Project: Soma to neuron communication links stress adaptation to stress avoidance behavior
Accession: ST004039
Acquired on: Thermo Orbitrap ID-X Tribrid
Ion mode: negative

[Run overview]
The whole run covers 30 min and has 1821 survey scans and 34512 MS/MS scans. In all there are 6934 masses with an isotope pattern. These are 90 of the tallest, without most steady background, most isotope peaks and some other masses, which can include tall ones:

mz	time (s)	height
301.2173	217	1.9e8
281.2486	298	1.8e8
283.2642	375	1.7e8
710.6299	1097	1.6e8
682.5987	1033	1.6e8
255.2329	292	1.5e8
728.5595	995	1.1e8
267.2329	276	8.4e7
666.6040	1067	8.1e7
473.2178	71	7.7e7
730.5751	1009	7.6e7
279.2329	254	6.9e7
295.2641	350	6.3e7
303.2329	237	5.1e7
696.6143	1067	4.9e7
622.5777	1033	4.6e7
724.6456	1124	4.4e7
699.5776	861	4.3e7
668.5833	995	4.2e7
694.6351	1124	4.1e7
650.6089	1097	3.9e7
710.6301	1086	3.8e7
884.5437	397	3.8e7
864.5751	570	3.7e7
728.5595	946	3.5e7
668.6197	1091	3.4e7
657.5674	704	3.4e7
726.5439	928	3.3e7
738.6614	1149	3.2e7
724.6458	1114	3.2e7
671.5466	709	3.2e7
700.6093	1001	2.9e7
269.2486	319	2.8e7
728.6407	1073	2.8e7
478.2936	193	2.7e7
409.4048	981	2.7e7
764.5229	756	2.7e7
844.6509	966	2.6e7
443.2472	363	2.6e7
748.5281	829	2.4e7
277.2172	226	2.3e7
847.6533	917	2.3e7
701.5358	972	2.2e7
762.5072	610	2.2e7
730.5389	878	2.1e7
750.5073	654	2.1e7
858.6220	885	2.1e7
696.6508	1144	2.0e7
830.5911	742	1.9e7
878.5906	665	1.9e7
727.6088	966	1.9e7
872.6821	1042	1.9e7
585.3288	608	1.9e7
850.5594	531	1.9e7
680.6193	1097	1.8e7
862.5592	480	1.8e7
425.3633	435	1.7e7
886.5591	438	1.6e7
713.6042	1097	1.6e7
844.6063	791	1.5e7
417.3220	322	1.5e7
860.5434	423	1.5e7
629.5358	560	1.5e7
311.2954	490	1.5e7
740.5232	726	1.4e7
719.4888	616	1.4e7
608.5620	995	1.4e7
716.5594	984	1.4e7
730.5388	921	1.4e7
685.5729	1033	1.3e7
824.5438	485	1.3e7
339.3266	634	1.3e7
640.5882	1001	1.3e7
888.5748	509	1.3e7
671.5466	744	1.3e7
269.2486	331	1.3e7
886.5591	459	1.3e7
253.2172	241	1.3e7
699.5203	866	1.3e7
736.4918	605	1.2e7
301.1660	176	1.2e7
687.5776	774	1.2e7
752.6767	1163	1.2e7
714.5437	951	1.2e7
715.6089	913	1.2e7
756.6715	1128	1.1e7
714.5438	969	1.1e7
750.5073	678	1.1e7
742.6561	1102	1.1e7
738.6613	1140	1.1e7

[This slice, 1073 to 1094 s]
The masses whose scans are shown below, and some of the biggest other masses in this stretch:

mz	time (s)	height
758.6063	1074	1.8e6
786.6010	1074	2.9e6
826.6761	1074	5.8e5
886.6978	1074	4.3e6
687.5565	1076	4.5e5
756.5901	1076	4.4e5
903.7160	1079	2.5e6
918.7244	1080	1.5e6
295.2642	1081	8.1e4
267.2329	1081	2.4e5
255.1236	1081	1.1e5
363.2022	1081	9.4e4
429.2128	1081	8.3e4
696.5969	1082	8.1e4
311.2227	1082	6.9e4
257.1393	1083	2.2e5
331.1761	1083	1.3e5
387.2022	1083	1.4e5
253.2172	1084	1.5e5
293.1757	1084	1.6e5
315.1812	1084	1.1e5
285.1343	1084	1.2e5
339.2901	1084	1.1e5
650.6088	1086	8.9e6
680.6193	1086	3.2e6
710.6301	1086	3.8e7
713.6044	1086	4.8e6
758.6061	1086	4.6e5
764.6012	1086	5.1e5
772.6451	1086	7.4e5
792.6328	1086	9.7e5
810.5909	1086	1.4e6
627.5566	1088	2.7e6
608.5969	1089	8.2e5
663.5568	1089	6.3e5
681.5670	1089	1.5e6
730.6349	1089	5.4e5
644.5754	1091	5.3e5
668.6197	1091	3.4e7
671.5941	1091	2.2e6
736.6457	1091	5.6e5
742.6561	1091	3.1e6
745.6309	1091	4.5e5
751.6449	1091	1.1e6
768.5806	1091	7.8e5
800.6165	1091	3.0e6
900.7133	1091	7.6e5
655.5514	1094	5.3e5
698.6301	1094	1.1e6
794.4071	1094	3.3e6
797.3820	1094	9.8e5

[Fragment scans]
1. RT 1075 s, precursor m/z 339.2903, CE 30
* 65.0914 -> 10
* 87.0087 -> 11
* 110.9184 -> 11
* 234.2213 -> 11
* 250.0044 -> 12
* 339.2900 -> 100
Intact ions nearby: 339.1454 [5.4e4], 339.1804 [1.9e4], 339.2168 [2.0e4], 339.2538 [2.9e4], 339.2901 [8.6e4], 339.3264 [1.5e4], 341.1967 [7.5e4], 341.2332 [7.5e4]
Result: Ion formula probably C21H39O3-. A better scan would help confirm this. The spectrum may be mixed.

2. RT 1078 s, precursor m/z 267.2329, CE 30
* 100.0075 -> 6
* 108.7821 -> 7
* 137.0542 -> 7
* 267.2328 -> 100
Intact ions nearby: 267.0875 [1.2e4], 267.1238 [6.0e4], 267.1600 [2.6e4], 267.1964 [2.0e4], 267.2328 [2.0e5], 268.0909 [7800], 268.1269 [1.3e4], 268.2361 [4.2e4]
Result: Ion formula probably C17H31O2-. A better scan would help confirm this.

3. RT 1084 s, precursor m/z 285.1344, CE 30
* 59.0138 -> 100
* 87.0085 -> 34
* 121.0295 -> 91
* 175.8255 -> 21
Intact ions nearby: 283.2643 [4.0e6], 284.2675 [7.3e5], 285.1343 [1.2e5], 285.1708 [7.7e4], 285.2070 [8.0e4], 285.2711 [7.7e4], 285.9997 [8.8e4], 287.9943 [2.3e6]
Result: Composition C14H21O6-; not identified further. (p = 0.90).
Annotated peaks:
- 59.0138 C2H3O2-
- 87.0085 C3H3O3-
- 121.0295 C7H5O2-

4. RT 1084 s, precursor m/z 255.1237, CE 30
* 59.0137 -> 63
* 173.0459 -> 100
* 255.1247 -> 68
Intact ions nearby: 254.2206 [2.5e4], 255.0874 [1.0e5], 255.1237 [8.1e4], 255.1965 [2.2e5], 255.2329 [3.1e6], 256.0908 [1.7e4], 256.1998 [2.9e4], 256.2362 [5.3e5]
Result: Composition C13H19O5-; not identified further. (p = 0.98).
Annotated peaks:
- 59.0137 C2H3O2-
- 173.0459 C7H9O5- (loss of C6H10)
- 255.1247 C13H19O5- precursor

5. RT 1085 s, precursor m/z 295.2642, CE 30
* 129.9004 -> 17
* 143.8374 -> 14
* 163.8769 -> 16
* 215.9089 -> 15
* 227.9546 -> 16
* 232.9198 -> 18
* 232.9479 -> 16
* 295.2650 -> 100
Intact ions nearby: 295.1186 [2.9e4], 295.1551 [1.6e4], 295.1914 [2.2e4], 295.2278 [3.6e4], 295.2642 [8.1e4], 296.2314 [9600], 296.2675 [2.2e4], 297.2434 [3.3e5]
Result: Ion formula probably C19H35O2-. May be an in-source fragment. The spectrum may be mixed.

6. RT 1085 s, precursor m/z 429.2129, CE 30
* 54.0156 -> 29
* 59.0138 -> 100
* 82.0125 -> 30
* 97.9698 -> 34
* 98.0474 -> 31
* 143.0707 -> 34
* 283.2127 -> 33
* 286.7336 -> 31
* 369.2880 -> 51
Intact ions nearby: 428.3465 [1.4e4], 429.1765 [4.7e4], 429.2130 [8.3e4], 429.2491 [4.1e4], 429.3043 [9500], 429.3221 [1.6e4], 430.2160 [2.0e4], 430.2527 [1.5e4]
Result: Ion formula probably C21H33O9-. A better scan would help confirm this. Much of the strong signal is not assigned to this ion. The spectrum may be mixed.

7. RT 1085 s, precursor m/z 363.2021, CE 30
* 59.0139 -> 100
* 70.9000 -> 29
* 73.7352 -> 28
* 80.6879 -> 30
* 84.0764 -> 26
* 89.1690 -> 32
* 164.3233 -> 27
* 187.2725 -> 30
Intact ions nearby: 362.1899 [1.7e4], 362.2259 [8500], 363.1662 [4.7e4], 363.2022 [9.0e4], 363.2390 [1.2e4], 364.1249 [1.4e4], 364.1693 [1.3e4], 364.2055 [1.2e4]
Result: Ion formula probably C17H31O8-. Much of the strong signal is not assigned to this ion.

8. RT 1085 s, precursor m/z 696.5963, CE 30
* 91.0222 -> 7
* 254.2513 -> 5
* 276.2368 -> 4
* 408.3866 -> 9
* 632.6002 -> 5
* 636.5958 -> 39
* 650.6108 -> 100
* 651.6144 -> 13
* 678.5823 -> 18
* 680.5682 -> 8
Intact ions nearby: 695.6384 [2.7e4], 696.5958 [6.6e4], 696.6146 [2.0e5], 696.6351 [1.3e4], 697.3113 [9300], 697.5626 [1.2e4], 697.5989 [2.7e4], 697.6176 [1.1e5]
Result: Likely inorganic or metal-containing ion. (p = 0.80) The spectrum may be mixed.

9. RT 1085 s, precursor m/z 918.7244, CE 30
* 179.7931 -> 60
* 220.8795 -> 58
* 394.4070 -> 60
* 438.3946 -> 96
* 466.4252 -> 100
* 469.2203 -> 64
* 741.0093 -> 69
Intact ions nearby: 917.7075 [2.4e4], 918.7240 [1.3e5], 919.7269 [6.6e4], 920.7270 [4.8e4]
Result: Composition C51H100NO12-; not identified further. A better scan would help confirm this.

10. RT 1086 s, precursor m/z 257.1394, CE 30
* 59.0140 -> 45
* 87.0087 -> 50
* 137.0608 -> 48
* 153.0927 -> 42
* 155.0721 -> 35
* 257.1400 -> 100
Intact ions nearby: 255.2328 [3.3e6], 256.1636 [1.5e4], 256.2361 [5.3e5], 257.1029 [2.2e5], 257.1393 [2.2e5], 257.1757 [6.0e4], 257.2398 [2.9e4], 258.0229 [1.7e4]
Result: Composition C13H21O5-; not identified further. (p = 0.95).
Annotated peaks:
- 59.0140 C2H3O2-
- 87.0087 C3H3O3-
- 137.0608 C8H9O2-
- 153.0927 C9H13O2-
- 155.0721 C8H11O3-
- 257.1400 C13H21O5- precursor

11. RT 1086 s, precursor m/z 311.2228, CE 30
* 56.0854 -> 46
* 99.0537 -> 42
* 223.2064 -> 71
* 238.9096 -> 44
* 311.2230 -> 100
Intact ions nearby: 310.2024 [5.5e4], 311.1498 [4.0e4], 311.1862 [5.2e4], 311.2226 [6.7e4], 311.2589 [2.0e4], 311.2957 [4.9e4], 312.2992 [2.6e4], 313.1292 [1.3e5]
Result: Composition C18H31O4-; not identified further. A better scan would help confirm this. The spectrum may be mixed.

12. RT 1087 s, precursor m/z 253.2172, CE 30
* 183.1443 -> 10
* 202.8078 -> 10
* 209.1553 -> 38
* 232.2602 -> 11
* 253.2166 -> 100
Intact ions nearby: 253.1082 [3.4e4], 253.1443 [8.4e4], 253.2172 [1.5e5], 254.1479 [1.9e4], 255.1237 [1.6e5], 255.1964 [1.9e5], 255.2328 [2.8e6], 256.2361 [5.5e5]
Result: Composition C16H29O2-; not identified further. May be an in-source fragment. (p = 1.00).
Annotated peaks:
- 209.1553 C13H21O2- (loss of C3H8)
- 253.2166 C16H29O2- precursor

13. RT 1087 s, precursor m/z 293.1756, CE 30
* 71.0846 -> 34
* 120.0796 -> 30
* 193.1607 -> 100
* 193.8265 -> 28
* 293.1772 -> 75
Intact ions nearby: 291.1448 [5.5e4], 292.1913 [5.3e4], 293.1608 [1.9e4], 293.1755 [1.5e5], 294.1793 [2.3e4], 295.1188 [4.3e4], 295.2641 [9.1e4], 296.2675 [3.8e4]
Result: Composition C17H25O4-; not identified further. (p = 0.96).
Annotated peaks:
- 193.1607 C13H21O-
- 293.1772 C17H25O4- precursor

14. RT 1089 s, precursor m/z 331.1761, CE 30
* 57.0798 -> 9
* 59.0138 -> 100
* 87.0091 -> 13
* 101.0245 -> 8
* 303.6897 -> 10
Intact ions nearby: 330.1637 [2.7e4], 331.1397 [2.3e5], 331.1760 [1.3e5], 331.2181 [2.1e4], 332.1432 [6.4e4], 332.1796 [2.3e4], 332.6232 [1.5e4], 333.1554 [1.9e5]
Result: Composition C16H27O7-; not identified further. (p = 0.97).
Annotated peaks:
- 59.0138 C2H3O2-
- 87.0091 C3H3O3-
- 101.0245 C4H5O3-

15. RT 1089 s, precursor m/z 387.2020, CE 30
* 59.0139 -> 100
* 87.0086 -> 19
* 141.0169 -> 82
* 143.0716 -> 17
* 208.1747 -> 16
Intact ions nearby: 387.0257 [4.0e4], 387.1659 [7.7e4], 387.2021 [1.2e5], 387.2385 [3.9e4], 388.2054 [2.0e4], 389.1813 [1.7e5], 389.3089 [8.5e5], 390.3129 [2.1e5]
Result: Ion formula probably C19H31O8-. (p = 0.57) The spectrum may be mixed.
Annotated peaks:
- 59.0139 C2H3O2-
- 87.0086 C3H3O3-
- 143.0716 C7H11O3-

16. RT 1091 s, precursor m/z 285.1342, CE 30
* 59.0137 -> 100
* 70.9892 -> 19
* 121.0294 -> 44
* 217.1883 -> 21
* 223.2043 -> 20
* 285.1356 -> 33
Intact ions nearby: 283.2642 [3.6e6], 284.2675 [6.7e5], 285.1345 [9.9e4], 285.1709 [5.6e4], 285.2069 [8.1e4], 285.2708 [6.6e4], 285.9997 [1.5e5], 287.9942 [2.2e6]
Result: Ion formula probably C14H21O6-. (p = 0.87) The spectrum may be mixed.
Annotated peaks:
- 59.0137 C2H3O2-
- 121.0294 C7H5O2-
- 285.1356 C14H21O6- precursor

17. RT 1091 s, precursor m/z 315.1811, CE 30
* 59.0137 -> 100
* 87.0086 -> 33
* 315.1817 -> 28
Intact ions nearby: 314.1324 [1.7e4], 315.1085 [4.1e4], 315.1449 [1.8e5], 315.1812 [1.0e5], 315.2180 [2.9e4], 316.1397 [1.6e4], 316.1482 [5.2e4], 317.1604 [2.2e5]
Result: Composition C16H27O6-; not identified further. (p = 0.99).
Annotated peaks:
- 59.0137 C2H3O2-
- 87.0086 C3H3O3-
- 315.1817 C16H27O6- precursor

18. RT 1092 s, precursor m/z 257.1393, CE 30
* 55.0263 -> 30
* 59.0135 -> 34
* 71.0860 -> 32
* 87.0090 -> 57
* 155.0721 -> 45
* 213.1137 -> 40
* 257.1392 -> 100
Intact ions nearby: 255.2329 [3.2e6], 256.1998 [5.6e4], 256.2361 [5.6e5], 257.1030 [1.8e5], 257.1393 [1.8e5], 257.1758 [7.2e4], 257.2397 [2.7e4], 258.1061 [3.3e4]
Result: Composition C13H21O5-; not identified further. (p = 0.96).
Annotated peaks:
- 59.0135 C2H3O2-
- 71.0860 C5H11-
- 87.0090 C3H3O3-
- 155.0721 C8H11O3-
- 213.1137 C11H17O4- (loss of C2H4O)
- 257.1392 C13H21O5- precursor

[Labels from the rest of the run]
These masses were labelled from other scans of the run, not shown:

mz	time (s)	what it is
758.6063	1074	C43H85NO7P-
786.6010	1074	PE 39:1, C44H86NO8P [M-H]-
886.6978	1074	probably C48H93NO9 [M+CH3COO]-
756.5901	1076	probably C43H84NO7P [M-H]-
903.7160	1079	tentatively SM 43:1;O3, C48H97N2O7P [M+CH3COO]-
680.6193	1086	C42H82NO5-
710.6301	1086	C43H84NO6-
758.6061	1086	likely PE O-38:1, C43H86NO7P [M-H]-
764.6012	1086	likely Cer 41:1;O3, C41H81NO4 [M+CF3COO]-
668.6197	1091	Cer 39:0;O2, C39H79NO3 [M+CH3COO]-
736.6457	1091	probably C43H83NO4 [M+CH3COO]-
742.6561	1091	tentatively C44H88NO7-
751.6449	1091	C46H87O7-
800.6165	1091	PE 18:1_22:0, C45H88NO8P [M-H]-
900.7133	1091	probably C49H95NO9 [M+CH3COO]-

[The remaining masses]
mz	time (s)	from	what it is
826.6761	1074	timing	probably [M-H]- of the molecule that gives 886.6978 (C48H93NO9)
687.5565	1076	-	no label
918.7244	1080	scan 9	probably C51H100NO12-
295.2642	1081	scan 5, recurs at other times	tentatively C19H35O2- (the spectrum may be mixed) (perhaps background, or a peak's tail)
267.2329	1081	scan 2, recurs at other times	tentatively C17H31O2- (perhaps background, or a peak's tail)
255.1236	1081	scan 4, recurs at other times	C13H19O5- (perhaps background, or a peak's tail)
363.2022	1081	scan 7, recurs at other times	tentatively C17H31O8- (the spectrum may be mixed) (perhaps background, or a peak's tail)
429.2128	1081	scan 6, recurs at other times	tentatively C21H33O9- (the spectrum may be mixed) (perhaps background, or a peak's tail)
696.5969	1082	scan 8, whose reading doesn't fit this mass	no label
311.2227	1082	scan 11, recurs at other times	probably C18H31O4- (the spectrum may be mixed) (perhaps background, or a peak's tail)
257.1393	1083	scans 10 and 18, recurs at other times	C13H21O5- (perhaps background, or a peak's tail)
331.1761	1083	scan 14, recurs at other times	C16H27O7- (perhaps background, or a peak's tail)
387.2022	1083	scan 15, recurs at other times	tentatively C19H31O8- (the spectrum may be mixed) (perhaps background, or a peak's tail)
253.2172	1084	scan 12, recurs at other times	C16H29O2- (perhaps background, or a peak's tail)
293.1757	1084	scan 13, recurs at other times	C17H25O4- (perhaps background, or a peak's tail)
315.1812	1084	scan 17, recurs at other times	C16H27O6- (perhaps background, or a peak's tail)
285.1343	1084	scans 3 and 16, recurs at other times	C14H21O6- (perhaps background, or a peak's tail)
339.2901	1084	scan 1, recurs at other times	tentatively C21H39O3- (the spectrum may be mixed) (perhaps background, or a peak's tail)
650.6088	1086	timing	probably [M-H]- of the molecule that gives 764.6012 (likely Cer 41:1;O3)
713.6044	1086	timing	probably [M+NO3]- of the molecule that gives 764.6012 (likely Cer 41:1;O3)
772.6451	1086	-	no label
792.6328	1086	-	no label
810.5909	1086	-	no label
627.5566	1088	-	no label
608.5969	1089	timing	probably [M-H]- of the molecule that gives 668.6197 (Cer 39:0;O2)
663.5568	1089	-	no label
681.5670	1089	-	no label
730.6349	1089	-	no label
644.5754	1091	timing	probably [M+Cl]- of the molecule that gives 668.6197 (Cer 39:0;O2)
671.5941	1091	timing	probably [M+NO3]- of the molecule that gives 668.6197 (Cer 39:0;O2)
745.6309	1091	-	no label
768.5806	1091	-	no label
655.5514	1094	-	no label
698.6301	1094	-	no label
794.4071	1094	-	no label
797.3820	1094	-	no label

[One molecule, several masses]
- At 1074 s, 2 masses probably come from one molecule, C48H93NO9: 886.6978 [M+CH3COO]- and 826.6761 [M-H]-.
- At 1086 s, 3 masses probably come from one molecule, likely Cer 41:1;O3 (C41H81NO4): 764.6012 [M+CF3COO]-, 650.6088 [M-H]- and 713.6044 [M+NO3]-.
- At 1091 s, 4 masses probably come from one molecule, Cer 39:0;O2 (C39H79NO3): 668.6197 [M+CH3COO]-, 608.5969 [M-H]-, 644.5754 [M+Cl]- and 671.5941 [M+NO3]-.